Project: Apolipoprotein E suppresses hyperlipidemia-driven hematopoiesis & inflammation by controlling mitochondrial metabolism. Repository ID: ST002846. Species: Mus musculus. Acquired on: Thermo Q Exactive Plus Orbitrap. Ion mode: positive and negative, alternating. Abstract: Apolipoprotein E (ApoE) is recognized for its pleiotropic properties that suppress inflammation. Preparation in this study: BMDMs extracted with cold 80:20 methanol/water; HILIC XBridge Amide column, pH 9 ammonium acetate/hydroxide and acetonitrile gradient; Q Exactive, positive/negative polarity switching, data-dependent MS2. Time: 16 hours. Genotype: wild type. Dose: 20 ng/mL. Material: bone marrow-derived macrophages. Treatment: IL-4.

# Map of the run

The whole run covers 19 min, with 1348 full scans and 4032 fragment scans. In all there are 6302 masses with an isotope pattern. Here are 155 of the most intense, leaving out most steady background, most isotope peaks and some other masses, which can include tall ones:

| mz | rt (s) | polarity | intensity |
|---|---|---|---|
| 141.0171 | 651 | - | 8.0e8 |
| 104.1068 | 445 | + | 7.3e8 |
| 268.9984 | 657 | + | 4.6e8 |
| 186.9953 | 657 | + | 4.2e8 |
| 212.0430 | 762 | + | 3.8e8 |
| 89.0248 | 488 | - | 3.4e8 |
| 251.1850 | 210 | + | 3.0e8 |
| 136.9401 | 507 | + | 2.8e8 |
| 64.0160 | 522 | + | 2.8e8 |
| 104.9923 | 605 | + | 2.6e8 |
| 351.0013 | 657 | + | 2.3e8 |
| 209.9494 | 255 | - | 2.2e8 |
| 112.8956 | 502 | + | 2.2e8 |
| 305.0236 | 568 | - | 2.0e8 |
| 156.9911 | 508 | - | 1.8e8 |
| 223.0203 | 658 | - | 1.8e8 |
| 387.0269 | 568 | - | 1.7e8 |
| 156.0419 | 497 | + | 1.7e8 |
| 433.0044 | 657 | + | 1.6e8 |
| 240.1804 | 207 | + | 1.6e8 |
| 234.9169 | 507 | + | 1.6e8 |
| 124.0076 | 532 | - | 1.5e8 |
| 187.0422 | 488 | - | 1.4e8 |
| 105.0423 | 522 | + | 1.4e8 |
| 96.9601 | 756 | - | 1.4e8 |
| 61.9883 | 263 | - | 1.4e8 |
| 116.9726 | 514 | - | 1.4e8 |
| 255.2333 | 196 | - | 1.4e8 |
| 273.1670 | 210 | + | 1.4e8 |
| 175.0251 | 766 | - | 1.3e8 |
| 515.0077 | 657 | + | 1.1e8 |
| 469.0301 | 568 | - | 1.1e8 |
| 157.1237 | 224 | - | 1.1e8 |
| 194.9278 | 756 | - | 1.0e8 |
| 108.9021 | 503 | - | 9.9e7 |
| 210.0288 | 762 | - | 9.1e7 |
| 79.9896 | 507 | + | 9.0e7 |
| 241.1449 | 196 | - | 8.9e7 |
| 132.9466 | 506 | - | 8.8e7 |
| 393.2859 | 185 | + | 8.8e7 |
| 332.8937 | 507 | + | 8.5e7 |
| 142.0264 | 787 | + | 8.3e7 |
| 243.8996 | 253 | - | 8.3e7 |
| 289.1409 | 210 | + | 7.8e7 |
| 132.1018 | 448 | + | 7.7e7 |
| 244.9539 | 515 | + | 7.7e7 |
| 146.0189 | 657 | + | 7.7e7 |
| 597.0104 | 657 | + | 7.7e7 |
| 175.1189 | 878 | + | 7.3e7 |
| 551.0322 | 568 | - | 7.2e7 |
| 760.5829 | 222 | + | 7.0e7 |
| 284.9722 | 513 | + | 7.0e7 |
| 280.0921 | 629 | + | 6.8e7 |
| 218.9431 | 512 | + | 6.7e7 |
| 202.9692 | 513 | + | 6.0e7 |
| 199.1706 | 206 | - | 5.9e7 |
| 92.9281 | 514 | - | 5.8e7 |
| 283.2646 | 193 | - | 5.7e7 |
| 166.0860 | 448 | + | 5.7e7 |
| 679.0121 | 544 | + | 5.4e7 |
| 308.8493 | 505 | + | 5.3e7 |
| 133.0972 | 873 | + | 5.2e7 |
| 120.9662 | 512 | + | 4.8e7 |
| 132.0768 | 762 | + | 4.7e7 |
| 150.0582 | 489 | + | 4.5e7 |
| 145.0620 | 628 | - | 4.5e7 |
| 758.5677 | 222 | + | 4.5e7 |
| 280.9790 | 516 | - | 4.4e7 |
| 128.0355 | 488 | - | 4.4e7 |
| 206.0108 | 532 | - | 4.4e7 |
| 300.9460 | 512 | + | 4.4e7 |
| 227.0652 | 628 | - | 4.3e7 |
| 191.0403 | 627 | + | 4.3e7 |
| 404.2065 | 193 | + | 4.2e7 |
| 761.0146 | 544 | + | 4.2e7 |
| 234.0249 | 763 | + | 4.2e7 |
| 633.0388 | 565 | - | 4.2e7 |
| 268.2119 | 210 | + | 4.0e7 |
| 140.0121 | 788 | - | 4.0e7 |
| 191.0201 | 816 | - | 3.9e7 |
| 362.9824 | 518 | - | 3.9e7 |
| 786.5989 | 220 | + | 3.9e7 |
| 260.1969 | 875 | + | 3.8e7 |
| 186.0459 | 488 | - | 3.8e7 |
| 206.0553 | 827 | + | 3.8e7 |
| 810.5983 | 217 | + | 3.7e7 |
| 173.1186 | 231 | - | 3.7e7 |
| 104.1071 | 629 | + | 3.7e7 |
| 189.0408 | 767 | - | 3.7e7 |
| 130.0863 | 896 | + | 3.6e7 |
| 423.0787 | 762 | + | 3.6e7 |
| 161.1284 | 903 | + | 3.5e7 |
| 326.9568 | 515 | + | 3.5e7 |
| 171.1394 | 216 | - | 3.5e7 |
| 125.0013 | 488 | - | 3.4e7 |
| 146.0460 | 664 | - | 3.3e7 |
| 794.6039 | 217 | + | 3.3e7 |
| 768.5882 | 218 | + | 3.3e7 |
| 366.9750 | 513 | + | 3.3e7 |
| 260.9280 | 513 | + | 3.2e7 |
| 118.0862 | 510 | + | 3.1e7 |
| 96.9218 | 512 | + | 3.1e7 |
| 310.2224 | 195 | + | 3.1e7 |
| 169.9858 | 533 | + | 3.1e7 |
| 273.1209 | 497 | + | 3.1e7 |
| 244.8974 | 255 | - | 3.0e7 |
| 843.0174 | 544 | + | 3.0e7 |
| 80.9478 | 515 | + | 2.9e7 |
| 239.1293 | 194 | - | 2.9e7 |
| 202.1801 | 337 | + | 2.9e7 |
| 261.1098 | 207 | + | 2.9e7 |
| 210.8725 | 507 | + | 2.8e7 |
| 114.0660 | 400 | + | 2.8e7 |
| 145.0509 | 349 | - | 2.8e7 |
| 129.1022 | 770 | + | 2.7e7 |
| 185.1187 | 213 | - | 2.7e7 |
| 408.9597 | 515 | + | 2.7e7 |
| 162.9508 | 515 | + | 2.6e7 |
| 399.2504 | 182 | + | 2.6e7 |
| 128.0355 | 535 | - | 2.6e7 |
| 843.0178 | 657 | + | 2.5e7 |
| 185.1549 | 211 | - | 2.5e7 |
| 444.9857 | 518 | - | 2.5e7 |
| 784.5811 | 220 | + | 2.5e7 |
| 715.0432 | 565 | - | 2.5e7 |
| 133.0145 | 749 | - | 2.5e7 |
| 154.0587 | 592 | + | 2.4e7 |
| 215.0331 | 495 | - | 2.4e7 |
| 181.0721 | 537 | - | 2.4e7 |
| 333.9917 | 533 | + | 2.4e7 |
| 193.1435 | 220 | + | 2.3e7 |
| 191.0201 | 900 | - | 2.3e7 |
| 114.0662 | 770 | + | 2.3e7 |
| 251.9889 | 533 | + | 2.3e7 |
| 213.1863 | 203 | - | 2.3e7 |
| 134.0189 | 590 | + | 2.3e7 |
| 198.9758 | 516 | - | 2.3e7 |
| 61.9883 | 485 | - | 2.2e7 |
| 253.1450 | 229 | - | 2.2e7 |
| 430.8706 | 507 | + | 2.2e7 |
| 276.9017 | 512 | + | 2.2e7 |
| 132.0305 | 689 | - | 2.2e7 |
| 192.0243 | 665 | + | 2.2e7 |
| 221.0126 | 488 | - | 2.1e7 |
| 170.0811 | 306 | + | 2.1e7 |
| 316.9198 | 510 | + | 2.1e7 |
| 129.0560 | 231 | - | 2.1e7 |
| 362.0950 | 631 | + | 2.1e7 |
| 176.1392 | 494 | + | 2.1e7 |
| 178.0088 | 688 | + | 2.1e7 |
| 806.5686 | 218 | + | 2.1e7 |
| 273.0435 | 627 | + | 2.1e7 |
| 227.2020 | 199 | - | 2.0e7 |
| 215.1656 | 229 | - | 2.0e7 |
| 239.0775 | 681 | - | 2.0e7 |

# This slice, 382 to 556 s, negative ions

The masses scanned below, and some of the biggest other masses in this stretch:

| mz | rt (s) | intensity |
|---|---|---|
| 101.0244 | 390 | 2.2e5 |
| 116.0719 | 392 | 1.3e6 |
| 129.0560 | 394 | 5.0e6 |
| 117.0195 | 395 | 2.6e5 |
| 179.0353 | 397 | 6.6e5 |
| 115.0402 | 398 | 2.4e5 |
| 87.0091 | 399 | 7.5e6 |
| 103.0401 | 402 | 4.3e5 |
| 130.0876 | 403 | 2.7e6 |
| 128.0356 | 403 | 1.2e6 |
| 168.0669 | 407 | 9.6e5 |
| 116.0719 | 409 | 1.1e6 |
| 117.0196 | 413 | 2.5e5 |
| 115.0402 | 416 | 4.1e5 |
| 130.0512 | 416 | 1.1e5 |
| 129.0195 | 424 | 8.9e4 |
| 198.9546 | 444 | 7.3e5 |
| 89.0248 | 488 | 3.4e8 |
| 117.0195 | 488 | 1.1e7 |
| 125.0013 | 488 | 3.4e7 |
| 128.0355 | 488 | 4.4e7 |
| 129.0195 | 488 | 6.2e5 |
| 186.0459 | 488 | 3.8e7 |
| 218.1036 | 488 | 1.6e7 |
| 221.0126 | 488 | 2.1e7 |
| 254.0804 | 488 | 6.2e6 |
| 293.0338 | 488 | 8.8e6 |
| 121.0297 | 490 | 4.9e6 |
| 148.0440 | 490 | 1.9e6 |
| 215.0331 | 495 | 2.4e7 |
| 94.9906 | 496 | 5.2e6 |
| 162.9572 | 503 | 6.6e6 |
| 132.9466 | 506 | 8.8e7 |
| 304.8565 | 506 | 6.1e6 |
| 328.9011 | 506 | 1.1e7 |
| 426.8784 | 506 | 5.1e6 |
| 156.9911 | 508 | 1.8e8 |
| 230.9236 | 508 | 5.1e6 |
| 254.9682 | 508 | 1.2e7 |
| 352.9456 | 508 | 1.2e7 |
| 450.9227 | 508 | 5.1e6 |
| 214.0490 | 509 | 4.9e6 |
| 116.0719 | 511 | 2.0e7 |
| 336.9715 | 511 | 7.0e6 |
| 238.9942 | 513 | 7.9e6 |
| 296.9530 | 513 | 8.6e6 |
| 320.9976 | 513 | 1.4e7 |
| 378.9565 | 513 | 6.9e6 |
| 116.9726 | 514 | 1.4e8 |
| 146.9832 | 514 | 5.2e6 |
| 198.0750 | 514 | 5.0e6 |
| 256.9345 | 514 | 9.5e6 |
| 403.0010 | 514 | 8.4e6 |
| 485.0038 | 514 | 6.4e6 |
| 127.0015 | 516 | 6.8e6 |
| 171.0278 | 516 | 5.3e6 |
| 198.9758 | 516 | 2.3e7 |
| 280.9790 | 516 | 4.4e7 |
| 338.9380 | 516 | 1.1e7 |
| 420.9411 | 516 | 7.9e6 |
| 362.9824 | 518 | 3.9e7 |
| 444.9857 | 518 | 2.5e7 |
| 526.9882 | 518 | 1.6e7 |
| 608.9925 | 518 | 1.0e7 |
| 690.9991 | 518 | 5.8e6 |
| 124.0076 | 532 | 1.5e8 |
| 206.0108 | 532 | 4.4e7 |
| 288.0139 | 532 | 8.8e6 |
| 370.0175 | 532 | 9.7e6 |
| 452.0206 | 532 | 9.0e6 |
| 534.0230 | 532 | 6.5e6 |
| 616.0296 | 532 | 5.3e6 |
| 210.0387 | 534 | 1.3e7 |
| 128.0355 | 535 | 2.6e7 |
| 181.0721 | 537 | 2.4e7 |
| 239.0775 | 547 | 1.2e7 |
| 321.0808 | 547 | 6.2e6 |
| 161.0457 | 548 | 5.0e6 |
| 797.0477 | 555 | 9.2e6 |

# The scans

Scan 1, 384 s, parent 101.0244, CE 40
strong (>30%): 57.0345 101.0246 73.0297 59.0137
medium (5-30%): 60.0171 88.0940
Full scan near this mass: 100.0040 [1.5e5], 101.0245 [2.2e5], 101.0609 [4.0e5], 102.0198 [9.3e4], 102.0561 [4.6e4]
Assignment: The ion is C4H5O3-. (p = 1.00).
Assigned peaks: 57.0345 = C3H5O-; 59.0137 = C2H3O2-; 73.0297 = C3H5O2-; 101.0246 = C4H5O3- precursor

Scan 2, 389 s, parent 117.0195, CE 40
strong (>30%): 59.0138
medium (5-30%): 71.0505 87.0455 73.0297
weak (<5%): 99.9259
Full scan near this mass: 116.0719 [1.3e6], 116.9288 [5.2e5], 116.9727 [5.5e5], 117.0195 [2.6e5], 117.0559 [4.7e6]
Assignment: The ion is C4H5O4-. (p = 1.00).
Assigned peaks: 59.0138 = C2H3O2-; 73.0297 = C3H5O2-

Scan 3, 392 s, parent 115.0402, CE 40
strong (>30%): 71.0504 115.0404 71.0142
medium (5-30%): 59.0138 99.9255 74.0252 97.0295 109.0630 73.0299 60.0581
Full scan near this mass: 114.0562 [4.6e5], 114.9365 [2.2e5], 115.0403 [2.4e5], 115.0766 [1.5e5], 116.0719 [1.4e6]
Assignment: Ion C5H7O3-, likely [M-H]- of C5H8O3; structure open. (p = 0.94).
Chance of each structure for C5H8O3 [M-H]-: 5-oxopentanoate, O=CCCCC(=O)O (0.17); something else (0.83)
Assigned peaks: 59.0138 = C2H3O2-; 71.0142 = C3H3O2-; 71.0504 = C4H7O-; 73.0299 = C3H5O2-; 97.0295 = C5H5O2-; 115.0404 = C5H7O3- precursor

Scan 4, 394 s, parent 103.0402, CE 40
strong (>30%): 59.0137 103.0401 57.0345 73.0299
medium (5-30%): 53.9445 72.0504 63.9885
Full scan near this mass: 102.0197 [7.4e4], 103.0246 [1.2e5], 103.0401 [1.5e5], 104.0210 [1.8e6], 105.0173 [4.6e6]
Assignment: The ion is C4H7O3-. (p = 1.00). Class: Organooxygen compounds.
Assigned peaks: 57.0345 = C3H5O-; 59.0137 = C2H3O2-; 73.0299 = C3H5O2-; 103.0401 = C4H7O3- precursor

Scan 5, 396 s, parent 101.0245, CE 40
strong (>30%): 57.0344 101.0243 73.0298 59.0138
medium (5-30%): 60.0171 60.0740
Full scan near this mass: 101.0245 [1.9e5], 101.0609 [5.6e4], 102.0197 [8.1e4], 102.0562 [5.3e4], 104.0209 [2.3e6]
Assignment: The ion is C4H5O3-. (p = 1.00).
Assigned peaks: 57.0344 = C3H5O-; 59.0138 = C2H3O2-; 73.0298 = C3H5O2-; 101.0243 = C4H5O3- precursor

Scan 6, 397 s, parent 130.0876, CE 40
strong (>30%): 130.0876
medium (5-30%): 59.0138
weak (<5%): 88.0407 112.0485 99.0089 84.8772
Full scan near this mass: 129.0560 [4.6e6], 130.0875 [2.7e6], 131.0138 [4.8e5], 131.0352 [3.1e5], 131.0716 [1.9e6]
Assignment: Ion C6H12NO2-, likely [M-H]- of C6H13NO2; structure open. (p = 0.96).
Chance of each structure for C6H13NO2 [M-H]-: 3-(propan-2-ylamino)propanoic acid, CC(C)NCCC(=O)O (0.18); something else (0.82)
Assigned peaks: 59.0138 = C2H3O2-; 88.0407 = C3H6NO2-; 130.0876 = C6H12NO2- precursor

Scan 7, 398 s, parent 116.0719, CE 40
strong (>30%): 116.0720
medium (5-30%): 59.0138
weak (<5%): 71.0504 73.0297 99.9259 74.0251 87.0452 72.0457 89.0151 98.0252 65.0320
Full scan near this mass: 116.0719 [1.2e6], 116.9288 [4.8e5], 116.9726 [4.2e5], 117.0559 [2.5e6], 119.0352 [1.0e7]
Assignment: The ion is C5H10NO2-. (p = 1.00).
Assigned peaks: 59.0138 = C2H3O2-; 71.0504 = C4H7O-; 72.0457 = C3H6NO-; 73.0297 = C3H5O2-; 74.0251 = C2H4NO2-; 87.0452 = C4H7O2-; 116.0720 = C5H10NO2- precursor

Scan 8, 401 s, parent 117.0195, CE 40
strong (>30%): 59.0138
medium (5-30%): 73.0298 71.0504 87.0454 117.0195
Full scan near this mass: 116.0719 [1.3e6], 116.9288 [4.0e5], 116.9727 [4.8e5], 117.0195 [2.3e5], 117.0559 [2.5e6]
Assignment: The ion is C4H5O4-. (p = 1.00).
Assigned peaks: 59.0138 = C2H3O2-; 73.0298 = C3H5O2-; 117.0195 = C4H5O4- precursor

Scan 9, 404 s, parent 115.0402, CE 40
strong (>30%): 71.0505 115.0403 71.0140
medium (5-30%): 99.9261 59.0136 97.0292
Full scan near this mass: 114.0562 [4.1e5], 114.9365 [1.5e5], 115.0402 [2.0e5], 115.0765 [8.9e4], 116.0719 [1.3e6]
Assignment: Ion C5H7O3-, likely [M-H]- of C5H8O3; structure open. (p = 1.00).
Chance of each structure for C5H8O3 [M-H]-: 5-oxopentanoate, O=CCCCC(=O)O (0.10); Levulinic acid, CC(=O)CCC(=O)O (0.08); 4-(1-hydroxyethyl)oxetan-2-one, CC(O)C1CC(=O)O1 (0.03); something else (0.79)
Assigned peaks: 59.0136 = C2H3O2-; 71.0140 = C3H3O2-; 71.0505 = C4H7O-; 97.0292 = C5H5O2-; 115.0403 = C5H7O3- precursor

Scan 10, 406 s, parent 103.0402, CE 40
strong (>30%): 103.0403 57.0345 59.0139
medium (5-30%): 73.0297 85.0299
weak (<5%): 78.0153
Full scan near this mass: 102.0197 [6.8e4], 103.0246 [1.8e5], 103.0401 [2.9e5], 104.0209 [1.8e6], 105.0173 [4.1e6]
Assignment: The ion is C4H7O3-. (p = 1.00).
Assigned peaks: 57.0345 = C3H5O-; 59.0139 = C2H3O2-; 73.0297 = C3H5O2-; 85.0299 = C4H5O2-; 103.0403 = C4H7O3- precursor

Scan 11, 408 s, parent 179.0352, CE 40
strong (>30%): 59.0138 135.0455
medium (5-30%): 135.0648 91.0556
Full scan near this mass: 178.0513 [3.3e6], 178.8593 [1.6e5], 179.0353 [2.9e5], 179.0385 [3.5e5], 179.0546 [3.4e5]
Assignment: Ion C9H7O4-, likely [M-H]- of C9H8O4; structure open. (p = 0.96).
Chance of each structure for C9H8O4 [M-H]-: Aspirin, CC(=O)Oc1ccccc1C(=O)O (0.49); Phenylmalonic acid, O=C(O)C(C(=O)O)c1ccccc1 (0.22); 4-acetoxybenzoic acid, CC(=O)Oc1ccc(C(=O)O)cc1 (0.04); something else (0.25)
Assigned peaks: 59.0138 = C2H3O2-; 91.0556 = C7H7-; 135.0455 = C8H7O2-

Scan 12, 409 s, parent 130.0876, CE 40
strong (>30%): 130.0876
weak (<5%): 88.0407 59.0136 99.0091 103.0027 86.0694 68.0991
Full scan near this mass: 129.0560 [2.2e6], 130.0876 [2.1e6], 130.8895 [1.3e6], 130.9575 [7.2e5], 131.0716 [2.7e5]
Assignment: Ion C6H12NO2-, likely [M-H]- of C6H13NO2; structure open. (p = 0.91).
Assigned peaks: 59.0136 = C2H3O2-; 88.0407 = C3H6NO2-; 130.0876 = C6H12NO2- precursor

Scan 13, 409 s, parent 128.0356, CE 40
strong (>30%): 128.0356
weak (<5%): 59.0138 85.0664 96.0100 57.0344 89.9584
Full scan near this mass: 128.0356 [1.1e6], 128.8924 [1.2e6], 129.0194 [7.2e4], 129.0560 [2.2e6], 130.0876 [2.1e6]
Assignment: The ion is C5H6NO3-. (p = 0.94).
Assigned peaks: 57.0344 = C3H5O-; 59.0138 = C2H3O2-; 96.0100 = C4H2NO2-; 128.0356 = C5H6NO3- precursor

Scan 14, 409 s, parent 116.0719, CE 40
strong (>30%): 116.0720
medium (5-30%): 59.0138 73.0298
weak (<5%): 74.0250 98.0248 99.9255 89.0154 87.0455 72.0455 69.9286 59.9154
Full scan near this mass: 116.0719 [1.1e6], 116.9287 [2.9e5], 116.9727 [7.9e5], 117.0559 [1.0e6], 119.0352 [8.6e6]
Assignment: The ion is C5H10NO2-. (p = 1.00). Class: Carboxylic acids and derivatives.
Assigned peaks: 59.0138 = C2H3O2-; 72.0455 = C3H6NO-; 73.0298 = C3H5O2-; 74.0250 = C2H4NO2-; 87.0455 = C4H7O2-; 116.0720 = C5H10NO2- precursor

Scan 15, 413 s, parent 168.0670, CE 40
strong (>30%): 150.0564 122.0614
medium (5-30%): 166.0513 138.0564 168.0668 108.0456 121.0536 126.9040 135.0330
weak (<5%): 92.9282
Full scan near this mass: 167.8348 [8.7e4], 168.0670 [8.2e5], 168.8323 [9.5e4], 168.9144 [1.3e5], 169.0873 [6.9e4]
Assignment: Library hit: pyridoxine; C8H11NO3; [M-H]-; Cc1ncc(CO)c(CO)c1O.
Assigned peaks: 108.0456 = C6H6NO-; 122.0614 = C7H8NO-; 138.0564 = C7H8NO2-; 150.0564 = C8H8NO2-; 168.0668 = C8H10NO3- precursor

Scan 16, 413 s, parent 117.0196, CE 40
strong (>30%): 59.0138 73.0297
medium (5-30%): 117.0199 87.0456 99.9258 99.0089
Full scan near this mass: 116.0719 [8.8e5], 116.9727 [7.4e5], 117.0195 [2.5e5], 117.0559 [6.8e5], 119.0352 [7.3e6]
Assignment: The ion is C4H5O4-. (p = 1.00).
Assigned peaks: 59.0138 = C2H3O2-; 73.0297 = C3H5O2-; 99.0089 = C4H3O3-; 117.0199 = C4H5O4- precursor

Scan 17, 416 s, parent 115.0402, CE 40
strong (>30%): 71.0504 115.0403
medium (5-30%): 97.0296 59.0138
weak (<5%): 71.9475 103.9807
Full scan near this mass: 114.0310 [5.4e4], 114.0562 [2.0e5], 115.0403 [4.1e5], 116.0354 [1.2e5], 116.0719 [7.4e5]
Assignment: Ion C5H7O3-, likely [M-H]- of C5H8O3; structure open. (p = 0.90).
Chance of each structure for C5H8O3 [M-H]-: 4-hydroxypent-2-enoic acid, CC(O)C=CC(=O)O (0.06); 5-oxopentanoate, O=CCCCC(=O)O (0.06); 3-hydroxypent-2-enoic acid, CCC(O)=CC(=O)O (0.05); something else (0.83)
Assigned peaks: 59.0138 = C2H3O2-; 71.0504 = C4H7O-; 97.0296 = C5H5O2-; 115.0403 = C5H7O3- precursor

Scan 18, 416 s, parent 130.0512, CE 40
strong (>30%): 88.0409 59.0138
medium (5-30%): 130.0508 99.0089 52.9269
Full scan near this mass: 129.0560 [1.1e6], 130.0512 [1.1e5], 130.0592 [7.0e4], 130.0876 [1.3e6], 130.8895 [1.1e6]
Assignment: The ion is C5H8NO3-. (p = 1.00).
Assigned peaks: 59.0138 = C2H3O2-; 88.0409 = C3H6NO2-; 99.0089 = C4H3O3-; 130.0508 = C5H8NO3- precursor

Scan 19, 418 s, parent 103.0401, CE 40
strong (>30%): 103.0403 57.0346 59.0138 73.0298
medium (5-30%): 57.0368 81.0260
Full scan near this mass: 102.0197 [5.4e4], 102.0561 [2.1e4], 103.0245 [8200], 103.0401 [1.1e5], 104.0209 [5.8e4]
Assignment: The ion is C4H7O3-. (p = 1.00).
Assigned peaks: 57.0346 = C3H5O-; 59.0138 = C2H3O2-; 73.0298 = C3H5O2-; 103.0403 = C4H7O3- precursor

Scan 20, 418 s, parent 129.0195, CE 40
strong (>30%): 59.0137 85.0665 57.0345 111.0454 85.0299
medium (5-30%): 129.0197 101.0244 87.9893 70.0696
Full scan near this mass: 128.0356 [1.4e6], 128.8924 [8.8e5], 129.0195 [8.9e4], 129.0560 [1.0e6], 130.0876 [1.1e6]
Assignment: Ion C5H5O4-, likely [M-H]- of C5H6O4; structure open. (p = 0.96).
Chance of each structure for C5H6O4 [M-H]-: Itaconic acid, C=C(CC(=O)O)C(=O)O (0.46); Acetylpyruvic acid, CC(=O)CC(=O)C(=O)O (0.09); 3-hydroxy-3-methyloxolane-2,5-dione, CC1(O)CC(=O)OC1=O (0.04); O=C1CCC(C(=O)O)O1 (0.04); something else (0.37)
Assigned peaks: 57.0345 = C3H5O-; 59.0137 = C2H3O2-; 85.0299 = C4H5O2-; 101.0244 = C4H5O3-; 129.0197 = C5H5O4- precursor

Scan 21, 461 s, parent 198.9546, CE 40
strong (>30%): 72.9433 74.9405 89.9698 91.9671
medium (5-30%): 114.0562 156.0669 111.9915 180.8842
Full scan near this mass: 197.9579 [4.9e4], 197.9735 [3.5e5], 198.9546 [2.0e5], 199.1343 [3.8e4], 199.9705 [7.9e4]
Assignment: Likely inorganic or metal-containing ion. (p = 0.80)

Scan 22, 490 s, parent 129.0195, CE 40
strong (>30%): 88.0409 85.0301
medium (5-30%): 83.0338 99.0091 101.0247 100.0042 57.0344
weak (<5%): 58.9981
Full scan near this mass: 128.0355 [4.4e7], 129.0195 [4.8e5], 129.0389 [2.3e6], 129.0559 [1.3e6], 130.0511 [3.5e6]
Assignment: The ion is C5H5O4-. The spectrum may be mixed.

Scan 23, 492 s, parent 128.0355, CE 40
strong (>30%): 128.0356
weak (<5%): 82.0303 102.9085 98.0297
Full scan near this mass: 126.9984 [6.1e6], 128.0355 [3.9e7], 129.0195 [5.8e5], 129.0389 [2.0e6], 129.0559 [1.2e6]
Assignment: The ion is C5H6NO3-.

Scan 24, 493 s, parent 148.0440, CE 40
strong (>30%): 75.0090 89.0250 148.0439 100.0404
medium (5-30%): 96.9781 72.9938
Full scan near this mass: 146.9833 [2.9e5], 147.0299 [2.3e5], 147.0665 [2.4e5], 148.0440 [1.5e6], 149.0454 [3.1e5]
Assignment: Mass differences fit CH4S to 100.0404. Fragments with one fitting formula: 100.0404 C4H6NO2-. Formula: undetermined. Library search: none.

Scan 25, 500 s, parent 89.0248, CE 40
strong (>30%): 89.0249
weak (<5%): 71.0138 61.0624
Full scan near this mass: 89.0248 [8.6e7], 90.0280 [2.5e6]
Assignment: Ion C3H5O3-, likely [M-H]- of C3H6O3; structure open. A better scan would help confirm this. (p = 0.92).
Assigned peaks: 71.0138 = C3H3O2-; 89.0249 = C3H5O3- precursor

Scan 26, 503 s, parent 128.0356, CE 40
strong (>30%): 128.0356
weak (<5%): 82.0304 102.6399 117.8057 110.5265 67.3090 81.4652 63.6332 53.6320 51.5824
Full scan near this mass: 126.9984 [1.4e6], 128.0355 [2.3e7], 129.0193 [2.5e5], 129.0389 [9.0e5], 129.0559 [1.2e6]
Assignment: The ion is C5H6NO3-. A better scan would help confirm this.

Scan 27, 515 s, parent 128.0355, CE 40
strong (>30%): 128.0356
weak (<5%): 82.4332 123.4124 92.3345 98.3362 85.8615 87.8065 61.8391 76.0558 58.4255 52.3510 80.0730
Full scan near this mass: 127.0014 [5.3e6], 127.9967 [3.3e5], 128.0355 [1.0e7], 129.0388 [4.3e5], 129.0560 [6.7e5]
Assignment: The ion is C5H6NO3-. A better scan would help confirm this.

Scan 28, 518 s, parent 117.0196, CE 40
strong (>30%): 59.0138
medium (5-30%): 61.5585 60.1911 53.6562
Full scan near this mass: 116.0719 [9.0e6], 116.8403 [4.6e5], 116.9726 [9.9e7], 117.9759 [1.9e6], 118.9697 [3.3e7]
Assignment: The ion is C4H5O4-. A better scan would help confirm this. (p = 0.98) The spectrum may be mixed.
Assigned peaks: 59.0138 = C2H3O2-

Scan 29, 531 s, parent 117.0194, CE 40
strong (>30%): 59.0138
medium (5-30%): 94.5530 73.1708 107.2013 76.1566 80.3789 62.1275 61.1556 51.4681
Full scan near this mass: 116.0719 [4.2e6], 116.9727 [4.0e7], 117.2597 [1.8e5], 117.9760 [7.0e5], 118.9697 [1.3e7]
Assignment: Ion C4H5O4-, likely [M-H]- of C4H6O4; structure open. A better scan would help confirm this. (p = 0.83) The spectrum may be mixed.
Chance of each structure for C4H6O4 [M-H]-: 2-acetyloxyacetic acid, CC(=O)OCC(=O)O (0.08); (1-hydroxy-2-oxoethyl) acetate, CC(=O)OC(O)C=O (0.03); something else (0.89)
Assigned peaks: 59.0138 = C2H3O2-

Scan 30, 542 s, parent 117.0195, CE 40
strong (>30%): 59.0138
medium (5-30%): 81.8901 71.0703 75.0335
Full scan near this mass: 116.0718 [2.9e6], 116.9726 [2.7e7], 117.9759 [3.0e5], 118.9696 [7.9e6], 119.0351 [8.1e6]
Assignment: The ion is C4H5O4-. (p = 0.98).
Assigned peaks: 59.0138 = C2H3O2-

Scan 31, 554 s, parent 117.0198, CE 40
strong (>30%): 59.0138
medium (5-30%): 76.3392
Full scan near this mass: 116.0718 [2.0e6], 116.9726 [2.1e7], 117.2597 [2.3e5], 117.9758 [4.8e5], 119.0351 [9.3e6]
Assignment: The ion is C4H5O4-. A better scan would help confirm this. (p = 0.97) The spectrum may be mixed.
Assigned peaks: 59.0138 = C2H3O2-

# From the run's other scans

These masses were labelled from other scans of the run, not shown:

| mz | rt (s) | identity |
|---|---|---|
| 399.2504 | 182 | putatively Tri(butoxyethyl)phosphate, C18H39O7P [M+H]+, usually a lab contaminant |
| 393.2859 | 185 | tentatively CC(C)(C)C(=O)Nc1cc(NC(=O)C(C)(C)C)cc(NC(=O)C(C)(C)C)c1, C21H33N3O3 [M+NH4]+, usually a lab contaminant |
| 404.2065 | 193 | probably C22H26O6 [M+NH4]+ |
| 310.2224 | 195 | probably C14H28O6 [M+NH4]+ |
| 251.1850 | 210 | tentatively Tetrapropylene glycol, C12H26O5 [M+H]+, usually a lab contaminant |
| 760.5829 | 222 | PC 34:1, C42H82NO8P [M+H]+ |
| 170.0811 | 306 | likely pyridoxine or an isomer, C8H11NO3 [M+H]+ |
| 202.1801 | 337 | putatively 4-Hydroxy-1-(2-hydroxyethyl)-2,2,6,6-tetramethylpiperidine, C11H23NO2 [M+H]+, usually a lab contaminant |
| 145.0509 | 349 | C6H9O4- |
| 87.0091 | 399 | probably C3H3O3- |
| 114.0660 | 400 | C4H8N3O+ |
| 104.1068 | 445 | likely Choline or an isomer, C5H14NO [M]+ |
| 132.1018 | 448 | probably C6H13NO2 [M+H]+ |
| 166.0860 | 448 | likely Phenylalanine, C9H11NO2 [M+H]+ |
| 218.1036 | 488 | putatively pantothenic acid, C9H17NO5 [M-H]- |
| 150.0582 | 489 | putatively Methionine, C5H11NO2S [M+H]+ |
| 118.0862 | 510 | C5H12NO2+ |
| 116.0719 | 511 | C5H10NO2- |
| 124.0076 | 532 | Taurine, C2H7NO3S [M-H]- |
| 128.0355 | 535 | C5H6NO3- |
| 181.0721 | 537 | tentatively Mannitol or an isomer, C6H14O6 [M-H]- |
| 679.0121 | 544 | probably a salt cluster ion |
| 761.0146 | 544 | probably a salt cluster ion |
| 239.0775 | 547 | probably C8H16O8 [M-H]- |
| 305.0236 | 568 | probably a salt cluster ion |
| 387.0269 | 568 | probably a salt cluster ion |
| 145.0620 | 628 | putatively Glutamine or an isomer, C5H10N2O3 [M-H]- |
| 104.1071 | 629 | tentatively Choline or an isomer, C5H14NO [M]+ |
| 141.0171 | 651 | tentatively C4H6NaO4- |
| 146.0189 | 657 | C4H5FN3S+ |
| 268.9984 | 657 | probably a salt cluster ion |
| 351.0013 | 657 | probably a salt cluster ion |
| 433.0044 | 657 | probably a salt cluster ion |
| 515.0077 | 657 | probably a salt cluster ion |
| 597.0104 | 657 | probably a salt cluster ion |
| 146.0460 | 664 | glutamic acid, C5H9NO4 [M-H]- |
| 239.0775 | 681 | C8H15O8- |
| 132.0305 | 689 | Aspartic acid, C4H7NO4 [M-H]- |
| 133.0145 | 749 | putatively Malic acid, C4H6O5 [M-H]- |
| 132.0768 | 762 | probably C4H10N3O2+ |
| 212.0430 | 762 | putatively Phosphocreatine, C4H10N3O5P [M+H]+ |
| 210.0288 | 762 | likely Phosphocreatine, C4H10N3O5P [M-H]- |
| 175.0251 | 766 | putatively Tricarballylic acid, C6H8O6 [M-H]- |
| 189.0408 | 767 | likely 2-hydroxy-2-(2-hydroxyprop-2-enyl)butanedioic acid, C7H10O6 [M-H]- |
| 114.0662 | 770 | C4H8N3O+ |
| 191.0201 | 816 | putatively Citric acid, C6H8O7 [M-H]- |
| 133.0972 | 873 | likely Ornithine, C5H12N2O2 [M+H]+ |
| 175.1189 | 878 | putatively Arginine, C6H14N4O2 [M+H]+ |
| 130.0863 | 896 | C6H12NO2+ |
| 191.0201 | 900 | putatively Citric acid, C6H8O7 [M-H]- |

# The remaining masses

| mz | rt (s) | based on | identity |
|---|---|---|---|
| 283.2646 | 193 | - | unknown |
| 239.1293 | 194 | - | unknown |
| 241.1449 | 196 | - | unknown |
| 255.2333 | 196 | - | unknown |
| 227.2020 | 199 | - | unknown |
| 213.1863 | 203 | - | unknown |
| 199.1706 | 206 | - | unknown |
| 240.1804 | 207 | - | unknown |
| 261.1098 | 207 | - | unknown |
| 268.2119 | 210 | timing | probably [M+NH4]+ of the molecule that gives 251.1850 (tentatively Tetrapropylene glycol), usually a lab contaminant |
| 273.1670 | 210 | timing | probably [M+Na]+ of the molecule that gives 251.1850 (tentatively Tetrapropylene glycol), usually a lab contaminant |
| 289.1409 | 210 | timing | probably [M+K]+ of the molecule that gives 251.1850 (tentatively Tetrapropylene glycol), usually a lab contaminant |
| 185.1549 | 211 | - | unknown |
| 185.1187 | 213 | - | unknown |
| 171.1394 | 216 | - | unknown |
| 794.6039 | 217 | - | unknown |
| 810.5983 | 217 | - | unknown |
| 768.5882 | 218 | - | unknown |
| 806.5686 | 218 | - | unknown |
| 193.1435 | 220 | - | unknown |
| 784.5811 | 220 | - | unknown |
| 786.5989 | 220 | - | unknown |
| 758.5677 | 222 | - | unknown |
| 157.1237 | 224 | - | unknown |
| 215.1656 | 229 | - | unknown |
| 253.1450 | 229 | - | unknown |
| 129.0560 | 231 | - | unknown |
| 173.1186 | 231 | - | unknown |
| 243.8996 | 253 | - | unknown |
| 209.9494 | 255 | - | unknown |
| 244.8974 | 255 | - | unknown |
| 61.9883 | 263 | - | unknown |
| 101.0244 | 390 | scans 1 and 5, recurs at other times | C4H5O3- (perhaps background, or a peak's tail) |
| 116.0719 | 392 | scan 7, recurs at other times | C5H10NO2- (perhaps background, or a peak's tail) |
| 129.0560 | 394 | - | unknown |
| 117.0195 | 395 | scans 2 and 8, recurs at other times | C4H5O4- (perhaps background, or a peak's tail) |
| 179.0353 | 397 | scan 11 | probably C9H8O4 [M-H]- |
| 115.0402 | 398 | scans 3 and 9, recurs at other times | probably C5H8O3 [M-H]- (perhaps background, or a peak's tail) |
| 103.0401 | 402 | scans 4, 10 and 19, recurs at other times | C4H7O3- (perhaps background, or a peak's tail) |
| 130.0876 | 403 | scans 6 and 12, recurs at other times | probably C6H13NO2 [M-H]- (perhaps background, or a peak's tail) |
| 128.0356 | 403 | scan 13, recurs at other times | C5H6NO3- (perhaps background, or a peak's tail) |
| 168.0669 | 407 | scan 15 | putatively pyridoxine, C8H11NO3 [M-H]- |
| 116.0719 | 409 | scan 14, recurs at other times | C5H10NO2- (perhaps background, or a peak's tail) |
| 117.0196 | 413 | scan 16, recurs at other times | C4H5O4- (perhaps background, or a peak's tail) |
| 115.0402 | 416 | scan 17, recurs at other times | probably C5H8O3 [M-H]- (perhaps background, or a peak's tail) |
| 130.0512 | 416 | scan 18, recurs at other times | C5H8NO3- (perhaps background, or a peak's tail) |
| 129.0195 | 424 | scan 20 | probably C5H6O4 [M-H]- |
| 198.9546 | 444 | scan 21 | probably an inorganic or metal-containing ion |
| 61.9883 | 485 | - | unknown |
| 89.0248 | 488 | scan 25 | probably C3H6O3 [M-H]- |
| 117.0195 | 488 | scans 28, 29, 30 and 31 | probably C4H6O4 [M-H]- (the spectrum may be mixed) |
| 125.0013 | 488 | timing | probably [M+Cl]- of the molecule that gives 89.0248 (C3H6O3) |
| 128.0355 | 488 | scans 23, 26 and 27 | probably C5H6NO3- |
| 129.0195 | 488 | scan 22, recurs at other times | probably C5H5O4- (the spectrum may be mixed) (perhaps background, or a peak's tail) |
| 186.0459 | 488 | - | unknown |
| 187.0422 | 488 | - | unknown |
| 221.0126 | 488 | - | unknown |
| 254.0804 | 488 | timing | probably [M+Cl]- of the molecule that gives 218.1036 (putatively pantothenic acid) |
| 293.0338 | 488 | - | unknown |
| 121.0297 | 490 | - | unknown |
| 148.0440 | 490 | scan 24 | unknown |
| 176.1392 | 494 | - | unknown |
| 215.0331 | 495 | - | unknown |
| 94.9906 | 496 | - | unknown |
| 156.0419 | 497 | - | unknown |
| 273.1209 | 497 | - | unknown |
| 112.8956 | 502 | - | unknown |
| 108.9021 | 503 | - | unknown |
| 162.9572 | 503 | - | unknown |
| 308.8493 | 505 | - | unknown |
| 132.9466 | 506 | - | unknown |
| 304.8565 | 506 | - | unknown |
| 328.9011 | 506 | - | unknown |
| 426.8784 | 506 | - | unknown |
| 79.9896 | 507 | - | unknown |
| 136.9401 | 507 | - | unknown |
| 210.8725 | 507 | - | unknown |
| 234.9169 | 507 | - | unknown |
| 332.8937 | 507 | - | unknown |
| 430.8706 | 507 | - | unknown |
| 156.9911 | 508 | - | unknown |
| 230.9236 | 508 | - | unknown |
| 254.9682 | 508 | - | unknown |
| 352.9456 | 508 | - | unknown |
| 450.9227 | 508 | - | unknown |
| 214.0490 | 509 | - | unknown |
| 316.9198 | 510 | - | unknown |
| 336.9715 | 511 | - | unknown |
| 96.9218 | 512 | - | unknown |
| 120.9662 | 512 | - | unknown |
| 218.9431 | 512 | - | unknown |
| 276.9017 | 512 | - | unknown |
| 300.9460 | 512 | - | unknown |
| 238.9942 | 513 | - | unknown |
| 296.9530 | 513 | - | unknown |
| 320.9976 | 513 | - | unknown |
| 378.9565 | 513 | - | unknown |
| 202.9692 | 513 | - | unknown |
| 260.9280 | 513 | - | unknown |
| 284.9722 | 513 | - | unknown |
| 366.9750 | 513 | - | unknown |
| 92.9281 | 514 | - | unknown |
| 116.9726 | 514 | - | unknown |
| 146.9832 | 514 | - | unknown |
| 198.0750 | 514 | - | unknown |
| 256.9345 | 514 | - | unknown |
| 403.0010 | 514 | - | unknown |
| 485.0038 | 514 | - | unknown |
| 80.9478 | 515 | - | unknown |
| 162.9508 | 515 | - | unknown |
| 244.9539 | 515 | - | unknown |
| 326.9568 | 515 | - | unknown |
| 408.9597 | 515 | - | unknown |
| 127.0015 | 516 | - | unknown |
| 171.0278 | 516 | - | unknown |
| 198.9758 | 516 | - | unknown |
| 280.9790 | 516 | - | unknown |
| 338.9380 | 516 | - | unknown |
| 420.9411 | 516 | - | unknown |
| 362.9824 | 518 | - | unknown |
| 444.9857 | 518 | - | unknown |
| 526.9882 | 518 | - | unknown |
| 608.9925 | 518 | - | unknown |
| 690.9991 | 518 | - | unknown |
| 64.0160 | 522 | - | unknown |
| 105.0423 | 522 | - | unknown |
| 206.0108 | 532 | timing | probably [M-H+CH3COONa]- of the molecule that gives 124.0076 (Taurine) |
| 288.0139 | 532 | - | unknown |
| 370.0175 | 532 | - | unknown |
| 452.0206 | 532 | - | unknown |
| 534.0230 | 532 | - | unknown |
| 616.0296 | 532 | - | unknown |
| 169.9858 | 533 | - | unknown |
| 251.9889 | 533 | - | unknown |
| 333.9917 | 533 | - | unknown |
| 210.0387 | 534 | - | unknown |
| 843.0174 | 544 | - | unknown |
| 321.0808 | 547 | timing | probably [M-H+CH3COONa]- of the molecule that gives 239.0775 (C8H16O8) |
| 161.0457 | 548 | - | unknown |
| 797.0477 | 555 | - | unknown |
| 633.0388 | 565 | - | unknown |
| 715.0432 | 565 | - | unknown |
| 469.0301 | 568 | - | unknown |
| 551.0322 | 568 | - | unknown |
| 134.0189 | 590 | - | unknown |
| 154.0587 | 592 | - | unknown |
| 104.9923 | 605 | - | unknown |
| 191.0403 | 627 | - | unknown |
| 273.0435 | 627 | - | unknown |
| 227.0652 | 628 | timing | probably [M-H+CH3COONa]- of the molecule that gives 145.0620 (putatively Glutamine or an isomer) |
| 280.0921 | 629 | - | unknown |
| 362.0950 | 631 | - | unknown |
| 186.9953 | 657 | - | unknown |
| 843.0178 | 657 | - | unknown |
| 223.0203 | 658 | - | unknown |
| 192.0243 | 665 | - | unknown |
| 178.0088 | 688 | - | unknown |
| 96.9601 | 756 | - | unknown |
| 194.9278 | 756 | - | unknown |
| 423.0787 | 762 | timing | probably [2M+H]+ of the molecule that gives 212.0430 (putatively Phosphocreatine) |
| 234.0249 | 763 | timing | probably [M+Na]+ of the molecule that gives 212.0430 (putatively Phosphocreatine) |
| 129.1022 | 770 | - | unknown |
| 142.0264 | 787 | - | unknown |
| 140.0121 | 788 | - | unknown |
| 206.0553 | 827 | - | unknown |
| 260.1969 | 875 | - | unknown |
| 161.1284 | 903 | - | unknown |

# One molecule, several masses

- At 210 s, 4 masses probably come from one molecule, tentatively Tetrapropylene glycol (C12H26O5), usually a lab contaminant: 251.1850 [M+H]+, 273.1670 [M+Na]+, 268.2119 [M+NH4]+ and 289.1409 [M+K]+.
- At 488 s, 2 masses probably come from one molecule, putatively pantothenic acid (C9H17NO5): 218.1036 [M-H]- and 254.0804 [M+Cl]-.
- At 488 s, 2 masses probably come from one molecule, C3H6O3: 89.0248 [M-H]- and 125.0013 [M+Cl]-.
- At 532 s, 2 masses probably come from one molecule, Taurine (C2H7NO3S): 124.0076 [M-H]- and 206.0108 [M-H+CH3COONa]-.
- At 547 s, 2 masses probably come from one molecule, C8H16O8: 239.0775 [M-H]- and 321.0808 [M-H+CH3COONa]-.
- At 628 s, 2 masses probably come from one molecule, putatively Glutamine or an isomer (C5H10N2O3): 145.0620 [M-H]- and 227.0652 [M-H+CH3COONa]-.
- At 762 s, 3 masses probably come from one molecule, putatively Phosphocreatine (C4H10N3O5P): 212.0430 [M+H]+, 234.0249 [M+Na]+ and 423.0787 [2M+H]+.